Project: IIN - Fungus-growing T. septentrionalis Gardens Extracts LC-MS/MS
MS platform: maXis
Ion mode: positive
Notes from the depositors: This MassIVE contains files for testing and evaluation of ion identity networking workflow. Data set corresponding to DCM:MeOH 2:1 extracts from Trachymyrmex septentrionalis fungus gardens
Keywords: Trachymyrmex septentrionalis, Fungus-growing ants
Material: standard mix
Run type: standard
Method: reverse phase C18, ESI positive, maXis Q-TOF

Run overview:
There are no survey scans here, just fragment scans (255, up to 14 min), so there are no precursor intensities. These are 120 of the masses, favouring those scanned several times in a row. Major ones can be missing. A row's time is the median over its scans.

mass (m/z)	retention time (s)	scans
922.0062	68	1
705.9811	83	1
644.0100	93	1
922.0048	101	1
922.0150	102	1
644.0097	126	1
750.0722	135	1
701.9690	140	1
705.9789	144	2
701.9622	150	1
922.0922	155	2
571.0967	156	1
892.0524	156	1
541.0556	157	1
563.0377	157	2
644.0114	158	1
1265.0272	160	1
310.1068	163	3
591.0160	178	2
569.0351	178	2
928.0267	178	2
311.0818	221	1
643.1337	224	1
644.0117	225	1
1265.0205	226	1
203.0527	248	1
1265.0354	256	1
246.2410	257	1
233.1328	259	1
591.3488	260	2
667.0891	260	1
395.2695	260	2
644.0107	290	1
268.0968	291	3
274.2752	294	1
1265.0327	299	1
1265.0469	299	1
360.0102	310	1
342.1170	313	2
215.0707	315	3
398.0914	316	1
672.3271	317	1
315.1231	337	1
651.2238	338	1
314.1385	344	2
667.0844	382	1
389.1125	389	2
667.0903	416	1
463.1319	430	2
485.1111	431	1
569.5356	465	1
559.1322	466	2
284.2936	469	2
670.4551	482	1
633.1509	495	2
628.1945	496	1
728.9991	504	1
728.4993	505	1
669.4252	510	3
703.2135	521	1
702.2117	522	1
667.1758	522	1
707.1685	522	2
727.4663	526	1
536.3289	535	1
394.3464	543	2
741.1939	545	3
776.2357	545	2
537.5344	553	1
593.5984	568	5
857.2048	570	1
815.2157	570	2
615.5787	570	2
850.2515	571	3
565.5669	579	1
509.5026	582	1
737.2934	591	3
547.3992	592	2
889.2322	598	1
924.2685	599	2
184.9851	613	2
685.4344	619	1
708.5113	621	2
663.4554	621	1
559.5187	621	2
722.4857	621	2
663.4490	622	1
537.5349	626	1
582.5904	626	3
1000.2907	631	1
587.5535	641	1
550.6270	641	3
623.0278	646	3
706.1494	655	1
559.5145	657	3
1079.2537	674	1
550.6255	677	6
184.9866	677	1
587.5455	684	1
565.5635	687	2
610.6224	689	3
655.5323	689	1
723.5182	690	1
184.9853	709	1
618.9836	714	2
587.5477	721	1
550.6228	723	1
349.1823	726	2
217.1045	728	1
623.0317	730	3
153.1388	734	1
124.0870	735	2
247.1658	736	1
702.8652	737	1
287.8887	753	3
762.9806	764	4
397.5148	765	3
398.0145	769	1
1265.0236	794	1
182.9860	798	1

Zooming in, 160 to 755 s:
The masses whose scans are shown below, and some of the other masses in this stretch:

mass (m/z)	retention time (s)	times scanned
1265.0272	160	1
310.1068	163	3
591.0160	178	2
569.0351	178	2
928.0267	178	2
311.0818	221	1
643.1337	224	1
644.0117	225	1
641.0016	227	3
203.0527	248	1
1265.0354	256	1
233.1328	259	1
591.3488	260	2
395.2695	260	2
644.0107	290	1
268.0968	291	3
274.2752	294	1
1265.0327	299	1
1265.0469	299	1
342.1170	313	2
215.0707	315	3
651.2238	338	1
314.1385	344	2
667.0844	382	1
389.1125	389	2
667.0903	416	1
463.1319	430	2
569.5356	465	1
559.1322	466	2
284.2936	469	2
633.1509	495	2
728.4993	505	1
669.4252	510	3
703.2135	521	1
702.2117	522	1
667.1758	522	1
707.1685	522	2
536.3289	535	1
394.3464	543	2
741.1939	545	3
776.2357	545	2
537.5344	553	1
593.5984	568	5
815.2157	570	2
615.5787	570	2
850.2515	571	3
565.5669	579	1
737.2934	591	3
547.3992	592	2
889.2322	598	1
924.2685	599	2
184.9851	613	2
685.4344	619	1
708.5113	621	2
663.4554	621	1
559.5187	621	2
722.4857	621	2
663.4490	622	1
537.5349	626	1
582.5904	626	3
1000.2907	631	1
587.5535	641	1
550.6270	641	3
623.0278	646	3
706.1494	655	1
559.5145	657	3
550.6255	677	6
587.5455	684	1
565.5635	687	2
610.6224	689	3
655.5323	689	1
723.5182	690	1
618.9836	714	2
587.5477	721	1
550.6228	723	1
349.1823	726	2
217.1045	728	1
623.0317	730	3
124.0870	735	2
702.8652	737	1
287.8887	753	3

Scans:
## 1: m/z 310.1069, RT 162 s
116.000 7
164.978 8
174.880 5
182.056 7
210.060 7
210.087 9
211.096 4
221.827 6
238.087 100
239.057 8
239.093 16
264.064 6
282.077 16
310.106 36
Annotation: Tentative composition C18H16NO4+. Estimated probability 0.58.
Assigned peaks: 310.106 = C18H16NO4+ precursor; 282.077 = C16H12NO4+; 264.064 = C16H10NO3+; 238.087 = C15H12NO2+

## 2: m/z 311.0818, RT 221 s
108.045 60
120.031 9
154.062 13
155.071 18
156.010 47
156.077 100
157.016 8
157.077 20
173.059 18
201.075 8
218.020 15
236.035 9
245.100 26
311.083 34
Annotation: Likely Sulfadimethoxine, COc1cc(NS(=O)(=O)c2ccc(N)cc2)nc(OC)n1 (C12H14N4O4S, [M+H]+). Estimated probability 0.75.
Assigned peaks: 311.083 = C12H15N4O4S+ precursor; 201.075 = C10H9N4O+; 157.077 = C10H9N2+; 156.077 = C6H10N3O2+; 155.071 = C8H11O3+; 154.062 = C6H8N3O2+; 108.045 = C6H6NO+
Possible structures for C12H14N4O4S [M+H]+ (probability): 0.75 Sulfadimethoxine, COc1cc(NS(=O)(=O)c2ccc(N)cc2)nc(OC)n1; 0.09 sulphamoprine, COc1cc(OC)nc(NS(=O)(=O)c2ccc(N)cc2)n1; 0.05 Sulfadoxine, COc1ncnc(NS(=O)(=O)c2ccc(N)cc2)c1OC; 0.11 not listed

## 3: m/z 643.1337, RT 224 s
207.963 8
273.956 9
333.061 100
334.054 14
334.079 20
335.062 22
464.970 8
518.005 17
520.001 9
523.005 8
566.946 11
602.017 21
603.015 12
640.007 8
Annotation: Comes out with scan 2, and the two masses fit one molecule, C12H14N4O4S, as [M+H]+ there and [2M+Na]+ here. Likely Sulfadimethoxine, COc1cc(NS(=O)(=O)c2ccc(N)cc2)nc(OC)n1 (C12H14N4O4S, [2M+Na]+). Estimated probability 0.74. Likely class: Benzene and substituted derivatives. Another ion of the same compound would help confirm this.

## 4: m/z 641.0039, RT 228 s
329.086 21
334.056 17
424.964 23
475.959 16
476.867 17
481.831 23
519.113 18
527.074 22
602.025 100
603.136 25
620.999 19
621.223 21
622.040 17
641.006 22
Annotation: Precursor loses HF to 620.999. Formula: undetermined. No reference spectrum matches.

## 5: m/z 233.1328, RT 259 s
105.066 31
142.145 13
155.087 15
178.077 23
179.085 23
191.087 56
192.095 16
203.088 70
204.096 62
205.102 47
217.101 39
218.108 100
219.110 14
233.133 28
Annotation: Tentative composition C18H17+. The call may need more than this one scan.

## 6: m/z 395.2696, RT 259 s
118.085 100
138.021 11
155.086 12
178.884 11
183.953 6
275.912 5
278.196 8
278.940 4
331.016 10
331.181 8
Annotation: By mass alone: 155.086 C12H11+, 118.085 C5H12NO2+. Formula candidates: C25H35N2O2+, score 0.40. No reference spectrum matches.

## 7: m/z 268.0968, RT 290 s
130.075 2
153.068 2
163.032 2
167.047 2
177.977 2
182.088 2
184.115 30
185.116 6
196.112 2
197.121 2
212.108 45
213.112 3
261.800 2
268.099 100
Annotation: Ion formula C16H14NO3+; adduct and structure open. Estimated probability 0.98. Likely class: Coumarins and derivatives. A better scan would help confirm this.
Assigned peaks: 268.099 = C16H14NO3+ precursor; 212.108 = C14H14NO+; 196.112 = C14H14N+

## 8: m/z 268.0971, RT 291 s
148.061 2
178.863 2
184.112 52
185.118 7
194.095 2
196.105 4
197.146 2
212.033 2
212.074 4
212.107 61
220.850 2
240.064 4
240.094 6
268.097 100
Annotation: Ion formula C16H14NO3+; adduct and structure open. Estimated probability 1.00.
Assigned peaks: 268.097 = C16H14NO3+ precursor; 240.064 = C14H10NO3+; 212.107 = C14H14NO+; 184.112 = C13H14N+

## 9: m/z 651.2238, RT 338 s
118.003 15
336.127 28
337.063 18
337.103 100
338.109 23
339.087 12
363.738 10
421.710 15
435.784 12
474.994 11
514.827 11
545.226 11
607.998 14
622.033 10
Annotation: Tentatively Diethylene glycol dibenzoate, O=C(OCCOCCOC(=O)c1ccccc1)c1ccccc1 (C18H18O5, [2M+Na]+). Another ion of the same compound would help confirm this. Estimated probability 0.65.
Assigned peaks: 545.226 = C34H34NaO5+; 339.087 = C19H15O6+

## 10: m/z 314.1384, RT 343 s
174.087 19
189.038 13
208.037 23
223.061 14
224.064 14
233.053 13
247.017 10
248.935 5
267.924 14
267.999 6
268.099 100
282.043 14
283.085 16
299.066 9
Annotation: Tentatively Coumarin 314, CCOC(=O)c1cc2cc3c4c(c2oc1=O)CCCN4CCC3 (C18H19NO4, [M+H]+).

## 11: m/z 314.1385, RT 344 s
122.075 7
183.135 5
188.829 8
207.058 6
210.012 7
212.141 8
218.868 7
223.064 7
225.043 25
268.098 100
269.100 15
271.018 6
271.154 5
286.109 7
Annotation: Tentatively Coumarin 314, CCOC(=O)c1cc2cc3c4c(c2oc1=O)CCCN4CCC3 (C18H19NO4, [M+H]+). A better scan would help confirm this. Estimated probability 0.62.
Assigned peaks: 286.109 = C16H16NO4+; 268.098 = C16H14NO3+; 212.141 = C15H18N+
Possible structures for C18H19NO4 [M+H]+ (probability): 0.62 Coumarin 314, CCOC(=O)c1cc2cc3c4c(c2oc1=O)CCCN4CCC3; 0.38 not listed

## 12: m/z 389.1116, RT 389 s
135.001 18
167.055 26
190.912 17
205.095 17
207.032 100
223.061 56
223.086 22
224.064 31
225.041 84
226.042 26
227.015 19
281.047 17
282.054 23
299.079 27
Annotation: Likely siloxane background ion. Estimated probability 0.82.

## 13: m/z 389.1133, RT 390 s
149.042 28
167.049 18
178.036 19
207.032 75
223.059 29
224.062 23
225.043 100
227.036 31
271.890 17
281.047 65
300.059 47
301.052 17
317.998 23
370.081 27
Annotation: Tentative composition C20H16F3N2O3+. A better scan would help confirm this. Estimated probability 0.72.
Assigned peaks: 223.059 = C9H10F3O3+; 167.049 = C12H7O+; 149.042 = C6H7F2O2+
Possible structures for C20H17F3N2O4 [M+H-H2O]+ (probability): 0.12 floctafenine, O=C(OCC(O)CO)c1ccccc1Nc1ccnc2c(C(F)(F)F)cccc12; 0.88 not listed

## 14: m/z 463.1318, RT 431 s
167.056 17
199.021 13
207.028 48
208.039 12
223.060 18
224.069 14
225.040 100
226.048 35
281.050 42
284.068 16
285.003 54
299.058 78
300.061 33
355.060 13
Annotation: Formula: undetermined. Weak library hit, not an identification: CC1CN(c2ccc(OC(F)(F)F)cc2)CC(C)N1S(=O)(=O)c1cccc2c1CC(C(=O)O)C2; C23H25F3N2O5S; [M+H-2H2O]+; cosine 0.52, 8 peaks.

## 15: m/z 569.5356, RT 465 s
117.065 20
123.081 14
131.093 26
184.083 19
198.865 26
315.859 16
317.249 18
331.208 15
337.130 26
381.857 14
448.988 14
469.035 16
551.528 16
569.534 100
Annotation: Precursor loses H2O to 551.528. By mass alone: 117.065 C4H9N2O2+. Formula: undetermined. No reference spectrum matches.

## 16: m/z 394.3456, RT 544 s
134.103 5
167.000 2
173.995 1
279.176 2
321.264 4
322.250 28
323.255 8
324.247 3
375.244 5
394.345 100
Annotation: Tentatively DODPA, CC(C)(C)CC(C)(C)c1ccc(Nc2ccc(C(C)(C)CC(C)(C)C)cc2)cc1 (C28H43N, [M+H]+). Estimated probability 0.66. Likely class: Benzene and substituted derivatives. A better scan would help confirm this.
Assigned peaks: 394.345 = C28H44N+ precursor; 322.250 = C23H32N+
Possible structures for C28H43N [M+H]+ (probability): 0.66 DODPA, CC(C)(C)CC(C)(C)c1ccc(Nc2ccc(C(C)(C)CC(C)(C)C)cc2)cc1; 0.11 CCCCCC(C)(C)c1ccc(Nc2ccc(C(C)(C)CCCCC)cc2)cc1; 0.04 CCC(C)(C)C(C)(C)c1ccc(Nc2ccc(C(C)(C)C(C)(C)CC)cc2)cc1; 0.19 not listed

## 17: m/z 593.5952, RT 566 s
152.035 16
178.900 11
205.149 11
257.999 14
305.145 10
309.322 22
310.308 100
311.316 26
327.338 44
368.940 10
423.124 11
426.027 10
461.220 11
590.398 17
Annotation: Likely formula C38H76N2O2 ([M+H]+, ion C38H77N2O2+). Estimated probability 0.74.
Assigned peaks: 327.338 = C20H43N2O+; 310.308 = C20H40NO+
Possible structures for C38H76N2O2 [M+H]+ (probability): 0.39 CCCCCCCCCCCCCCCCCC(=O)NCCNC(=O)CCCCCCCCCCCCCCCCC; 0.05 CC(C)CCCCCCCCCCCCCCC(=O)NCCNC(=O)CCCCCCCCCCCCCCC(C)C; 0.56 not listed

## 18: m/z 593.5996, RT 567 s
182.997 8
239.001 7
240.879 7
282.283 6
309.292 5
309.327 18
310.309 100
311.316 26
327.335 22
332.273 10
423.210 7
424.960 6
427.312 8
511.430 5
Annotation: Tentative composition C38H77N2O2+. A better scan would help confirm this. Estimated probability 0.73.
Assigned peaks: 327.335 = C20H43N2O+; 310.309 = C20H40NO+; 309.327 = C20H41N2+; 309.292 = C19H37N2O+
Possible structures for C38H76N2O2 [M+H]+ (probability): 0.29 CCCCCCCCCCCCCCCCCC(=O)NCCNC(=O)CCCCCCCCCCCCCCCCC; 0.06 CC(C)CCCCCCCCCCCCCCC(=O)NCCNC(=O)CCCCCCCCCCCCCCC(C)C; 0.65 not listed

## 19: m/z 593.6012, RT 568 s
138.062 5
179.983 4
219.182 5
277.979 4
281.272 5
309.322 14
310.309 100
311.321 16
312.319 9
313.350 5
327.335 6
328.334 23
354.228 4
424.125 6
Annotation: Tentative composition C38H77N2O2+. A better scan would help confirm this. Estimated probability 0.73.
Assigned peaks: 327.335 = C20H43N2O+; 310.309 = C20H40NO+
Possible structures for C38H76N2O2 [M+H]+ (probability): 0.29 CCCCCCCCCCCCCCCCCC(=O)NCCNC(=O)CCCCCCCCCCCCCCCCC; 0.06 CC(C)CCCCCCCCCCCCCCC(=O)NCCNC(=O)CCCCCCCCCCCCCCC(C)C; 0.65 not listed

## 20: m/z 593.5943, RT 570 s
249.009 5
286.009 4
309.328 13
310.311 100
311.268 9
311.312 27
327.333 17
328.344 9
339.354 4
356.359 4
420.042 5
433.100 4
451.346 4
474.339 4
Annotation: Tentative composition C38H77N2O2+. A better scan would help confirm this. Estimated probability 0.72.
Assigned peaks: 311.268 = C18H35N2O2+; 310.311 = C20H40NO+; 309.328 = C20H41N2+
Possible structures for C38H76N2O2 [M+H]+ (probability): 0.28 CCCCCCCCCCCCCCCCCC(=O)NCCNC(=O)CCCCCCCCCCCCCCCCC; 0.05 CC(C)CCCCCCCCCCCCCCC(=O)NCCNC(=O)CCCCCCCCCCCCCCC(C)C; 0.67 not listed

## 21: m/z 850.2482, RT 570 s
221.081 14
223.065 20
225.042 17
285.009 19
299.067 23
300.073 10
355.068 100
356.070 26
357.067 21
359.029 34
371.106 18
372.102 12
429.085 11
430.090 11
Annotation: Likely siloxane background ion. Estimated probability 0.95.

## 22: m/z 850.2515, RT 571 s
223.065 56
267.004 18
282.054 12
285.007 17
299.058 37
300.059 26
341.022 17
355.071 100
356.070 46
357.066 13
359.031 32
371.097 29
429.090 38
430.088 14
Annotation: Likely siloxane background ion. Estimated probability 0.95.

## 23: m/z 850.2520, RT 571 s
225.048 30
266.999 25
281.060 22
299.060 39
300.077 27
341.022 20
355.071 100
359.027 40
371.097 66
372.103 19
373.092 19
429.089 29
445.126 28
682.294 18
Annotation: Likely siloxane background ion. A better scan would help confirm this. Estimated probability 0.93.

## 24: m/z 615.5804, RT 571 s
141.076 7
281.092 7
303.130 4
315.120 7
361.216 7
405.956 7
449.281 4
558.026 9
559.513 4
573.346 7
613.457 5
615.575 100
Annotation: Appears at about the same time as scan 17, and together they fit one molecule, C38H76N2O2, as [M+H]+ there and [M+Na]+ here. So this ion is probably C38H76N2NaO2+.

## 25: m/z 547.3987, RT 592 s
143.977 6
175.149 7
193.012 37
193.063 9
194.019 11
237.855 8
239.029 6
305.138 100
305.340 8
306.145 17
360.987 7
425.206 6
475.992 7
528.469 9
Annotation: Likely formula C33H54O6 ([M+H]+, ion C33H55O6+). Estimated probability 0.89.
Assigned peaks: 305.138 = C17H21O5+; 193.012 = C9H5O5+; 175.149 = C13H19+
Possible structures for C33H54O6 [M+H]+ (probability): 0.45 Tris(2-ethylhexyl)trimellitate, CCCCC(CC)COC(=O)c1ccc(C(=O)OCC(CC)CCCC)c(C(=O)OCC(CC)CCCC)c1; 0.22 trioctyl benzene-1,2,4-tricarboxylate, CCCCCCCCOC(=O)c1ccc(C(=O)OCCCCCCCC)c(C(=O)OCCCCCCCC)c1; 0.33 not listed

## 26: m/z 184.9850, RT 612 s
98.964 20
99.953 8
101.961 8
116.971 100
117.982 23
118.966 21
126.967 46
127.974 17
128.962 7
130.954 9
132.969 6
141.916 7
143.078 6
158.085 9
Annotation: Likely inorganic or metal-containing ion. Estimated probability 0.80.

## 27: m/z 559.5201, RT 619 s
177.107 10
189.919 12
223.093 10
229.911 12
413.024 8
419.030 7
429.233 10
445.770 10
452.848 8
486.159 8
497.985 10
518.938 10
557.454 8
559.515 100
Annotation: Tentative composition C34H68N2NaO2+. Another ion of the same compound would help confirm this.

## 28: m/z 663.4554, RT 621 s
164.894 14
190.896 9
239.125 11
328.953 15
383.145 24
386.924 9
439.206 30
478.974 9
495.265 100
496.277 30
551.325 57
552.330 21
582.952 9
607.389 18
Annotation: Likely formula C42H63O4P ([M+H]+, ion C42H64O4P+). A better scan would help confirm this. Estimated probability 0.73.
Assigned peaks: 607.389 = C38H56O4P+; 551.325 = C34H48O4P+; 495.265 = C30H40O4P+; 439.206 = C26H32O4P+
Possible structures for C42H63O4P [M+H]+ (probability): 0.35 Tris(2,4-di-tert-butylphenyl)phosphate, CC(C)(C)c1ccc(OP(=O)(Oc2ccc(C(C)(C)C)cc2C(C)(C)C)Oc2ccc(C(C)(C)C)cc2C(C)(C)C)c(C(C)(C)C)c1; 0.65 not listed

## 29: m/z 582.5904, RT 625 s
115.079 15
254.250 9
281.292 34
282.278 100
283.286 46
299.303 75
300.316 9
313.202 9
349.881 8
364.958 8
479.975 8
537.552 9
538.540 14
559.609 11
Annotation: Tentative composition C36H76N3O2+. Estimated probability 0.70.
Assigned peaks: 299.303 = C18H39N2O+; 282.278 = C18H36NO+
Possible structures for C36H72N2O2 [M+NH4]+ (probability): 0.48 N-[2-(hexadecanoylamino)ethyl]octadecanamide, CCCCCCCCCCCCCCCCCC(=O)NCCNC(=O)CCCCCCCCCCCCCCC; 0.52 not listed

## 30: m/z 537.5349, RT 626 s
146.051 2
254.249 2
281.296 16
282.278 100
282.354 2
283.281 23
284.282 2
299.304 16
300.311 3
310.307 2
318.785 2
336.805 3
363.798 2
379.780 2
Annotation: Tentatively N-[2-(hexadecanoylamino)ethyl]hexadecanamide, CCCCCCCCCCCCCCCC(=O)NCCNC(=O)CCCCCCCCCCCCCCC or a related isomer (C34H68N2O2, [M+H]+). Estimated probability 0.66.
Assigned peaks: 299.304 = C18H39N2O+; 282.278 = C18H36NO+; 281.296 = C18H37N2+

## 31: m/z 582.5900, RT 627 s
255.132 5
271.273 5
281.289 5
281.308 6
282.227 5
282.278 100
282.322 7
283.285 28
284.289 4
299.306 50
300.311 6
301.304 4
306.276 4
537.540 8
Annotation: Tentatively N-[2-(hexadecanoylamino)ethyl]octadecanamide, CCCCCCCCCCCCCCCCCC(=O)NCCNC(=O)CCCCCCCCCCCCCCC or a related isomer (C36H72N2O2, [M+NH4]+). A better scan would help confirm this. Estimated probability 0.67.
Assigned peaks: 306.276 = C20H36NO+; 299.306 = C18H39N2O+; 282.278 = C18H36NO+; 271.273 = C16H35N2O+

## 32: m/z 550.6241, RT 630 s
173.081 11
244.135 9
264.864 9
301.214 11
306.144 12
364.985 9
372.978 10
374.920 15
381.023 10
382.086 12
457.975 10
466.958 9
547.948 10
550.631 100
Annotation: Tentative composition C38H80N+. A better scan would help confirm this.

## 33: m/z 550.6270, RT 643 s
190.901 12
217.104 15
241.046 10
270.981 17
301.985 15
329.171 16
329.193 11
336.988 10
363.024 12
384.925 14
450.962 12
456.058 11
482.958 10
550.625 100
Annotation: Tentative composition C38H80N+. A better scan would help confirm this. Some main peaks are unassigned, so the spectrum may be mixed.

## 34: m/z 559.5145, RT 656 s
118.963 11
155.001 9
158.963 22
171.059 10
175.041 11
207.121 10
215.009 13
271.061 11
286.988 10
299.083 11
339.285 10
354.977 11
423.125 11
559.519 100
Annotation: Tentative composition C34H68N2NaO2+. Another ion of the same compound would help confirm this.

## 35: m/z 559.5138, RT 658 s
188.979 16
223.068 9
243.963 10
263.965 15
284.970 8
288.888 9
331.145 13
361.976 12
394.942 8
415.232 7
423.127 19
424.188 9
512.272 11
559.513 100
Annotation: Tentative composition C34H68N2NaO2+. Another ion of the same compound would help confirm this.

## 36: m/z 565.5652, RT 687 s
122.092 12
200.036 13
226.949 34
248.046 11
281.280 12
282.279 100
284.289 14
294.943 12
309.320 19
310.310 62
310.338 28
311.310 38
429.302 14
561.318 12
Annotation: Tentative composition C36H73N2O2+. Some main peaks are unassigned, so the spectrum may be mixed.

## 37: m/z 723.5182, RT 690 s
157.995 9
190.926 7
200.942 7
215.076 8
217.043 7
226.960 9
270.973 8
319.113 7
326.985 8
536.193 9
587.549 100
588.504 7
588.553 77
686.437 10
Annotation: Tentative composition C38H76O10P+. Another ion of the same compound would help confirm this. Estimated probability 0.52.
Assigned peaks: 226.960 = C4H4O9P+; 200.942 = C2H2O9P+

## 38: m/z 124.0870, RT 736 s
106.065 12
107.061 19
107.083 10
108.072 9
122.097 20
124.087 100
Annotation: Ion formula C6H10N3+; adduct and structure open. A better scan would help confirm this.

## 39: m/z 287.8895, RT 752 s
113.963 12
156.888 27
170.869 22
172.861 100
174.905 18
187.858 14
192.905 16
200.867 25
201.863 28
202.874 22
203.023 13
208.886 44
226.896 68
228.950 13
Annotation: Tentative composition C4H5Cl2KNO5S+. A better scan would help confirm this. Some main peaks are unassigned, so the spectrum may be mixed.

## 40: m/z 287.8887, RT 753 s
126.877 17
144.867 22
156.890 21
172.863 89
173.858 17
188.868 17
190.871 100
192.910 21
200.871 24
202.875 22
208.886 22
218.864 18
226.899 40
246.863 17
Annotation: Tentative composition C4H5Cl2KNO5S+. A better scan would help confirm this.

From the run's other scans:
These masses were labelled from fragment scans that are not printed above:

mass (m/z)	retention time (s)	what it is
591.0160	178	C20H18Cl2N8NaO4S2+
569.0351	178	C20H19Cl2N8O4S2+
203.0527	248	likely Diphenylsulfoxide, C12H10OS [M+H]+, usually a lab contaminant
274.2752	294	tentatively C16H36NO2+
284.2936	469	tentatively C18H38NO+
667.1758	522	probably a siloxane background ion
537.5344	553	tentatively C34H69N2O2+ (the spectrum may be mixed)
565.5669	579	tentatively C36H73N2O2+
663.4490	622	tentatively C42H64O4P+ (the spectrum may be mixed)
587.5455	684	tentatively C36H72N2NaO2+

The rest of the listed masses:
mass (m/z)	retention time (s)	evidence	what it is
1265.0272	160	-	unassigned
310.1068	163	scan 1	tentatively C18H16NO4+
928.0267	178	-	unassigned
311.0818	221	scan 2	likely Sulfadimethoxine, C12H14N4O4S [M+H]+, often an added standard
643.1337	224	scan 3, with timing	probably [2M+Na]+ of the molecule that gives 311.0818 (likely Sulfadimethoxine), often an added standard
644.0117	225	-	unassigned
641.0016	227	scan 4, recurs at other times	unassigned (perhaps background, or a peak's tail)
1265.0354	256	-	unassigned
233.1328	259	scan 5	tentatively C18H17+
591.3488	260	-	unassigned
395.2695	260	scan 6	unassigned
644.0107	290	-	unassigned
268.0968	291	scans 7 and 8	probably C16H14NO3+
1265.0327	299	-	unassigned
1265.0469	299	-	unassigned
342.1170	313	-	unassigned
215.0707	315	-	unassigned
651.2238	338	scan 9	tentatively Diethylene glycol dibenzoate, C18H18O5 [2M+Na]+, usually a lab contaminant
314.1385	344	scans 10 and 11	tentatively Coumarin 314, C18H19NO4 [M+H]+, usually a lab contaminant
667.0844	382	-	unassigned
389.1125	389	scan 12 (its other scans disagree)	probably a siloxane background ion
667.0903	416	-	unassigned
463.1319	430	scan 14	unassigned
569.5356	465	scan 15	unassigned
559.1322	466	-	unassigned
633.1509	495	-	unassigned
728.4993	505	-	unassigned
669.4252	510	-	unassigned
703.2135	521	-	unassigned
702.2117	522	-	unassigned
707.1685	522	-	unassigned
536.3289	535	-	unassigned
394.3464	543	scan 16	tentatively DODPA, C28H43N [M+H]+, usually a lab contaminant
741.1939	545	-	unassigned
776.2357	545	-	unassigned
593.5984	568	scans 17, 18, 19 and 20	probably C38H76N2O2 [M+H]+
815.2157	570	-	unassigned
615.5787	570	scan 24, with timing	probably [M+Na]+ of the molecule that gives 593.5984 (C38H76N2O2)
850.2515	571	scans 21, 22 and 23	probably a siloxane background ion
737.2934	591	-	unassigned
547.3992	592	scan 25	probably C33H54O6 [M+H]+
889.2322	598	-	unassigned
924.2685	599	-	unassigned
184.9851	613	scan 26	probably an inorganic or metal-containing ion
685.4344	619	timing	probably [M+Na]+ of the molecule that gives 663.4554 (C42H63O4P)
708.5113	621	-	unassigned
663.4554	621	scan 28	probably C42H63O4P [M+H]+
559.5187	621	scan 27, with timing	probably [M+Na]+ of the molecule that gives 537.5349 (tentatively N-[2-(hexadecanoylamino)ethyl]hexadecanamide or an isomer), usually a lab contaminant
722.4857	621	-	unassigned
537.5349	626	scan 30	tentatively N-[2-(hexadecanoylamino)ethyl]hexadecanamide or an isomer, C34H68N2O2 [M+H]+, usually a lab contaminant
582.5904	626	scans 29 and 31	tentatively N-[2-(hexadecanoylamino)ethyl]octadecanamide or an isomer, C36H72N2O2 [M+NH4]+, usually a lab contaminant
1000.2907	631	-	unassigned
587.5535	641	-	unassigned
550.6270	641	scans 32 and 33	tentatively C38H80N+
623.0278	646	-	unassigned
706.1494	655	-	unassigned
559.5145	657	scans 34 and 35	tentatively C34H68N2NaO2+
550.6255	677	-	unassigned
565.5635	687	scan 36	tentatively C36H73N2O2+ (the spectrum may be mixed)
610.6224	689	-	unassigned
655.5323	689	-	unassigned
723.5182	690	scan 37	tentatively C38H76O10P+
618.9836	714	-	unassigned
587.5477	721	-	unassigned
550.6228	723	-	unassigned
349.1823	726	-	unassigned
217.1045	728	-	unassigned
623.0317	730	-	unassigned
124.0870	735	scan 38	probably C6H10N3+
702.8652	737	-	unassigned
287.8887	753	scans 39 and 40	tentatively C4H5Cl2KNO5S+ (the spectrum may be mixed)

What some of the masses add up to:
- At 221 s, 2 masses probably come from one molecule, likely Sulfadimethoxine (C12H14N4O4S), often an added standard: 311.0818 [M+H]+ and 643.1337 [2M+Na]+.
- At 568 s, 2 masses probably come from one molecule, C38H76N2O2: 593.5984 [M+H]+ and 615.5787 [M+Na]+.
- At 621 s, 2 masses probably come from one molecule, C42H63O4P: 663.4554 [M+H]+ and 685.4344 [M+Na]+.
- At 626 s, 2 masses probably come from one molecule, tentatively N-[2-(hexadecanoylamino)ethyl]hexadecanamide or an isomer (C34H68N2O2), usually a lab contaminant: 537.5349 [M+H]+ and 559.5187 [M+Na]+.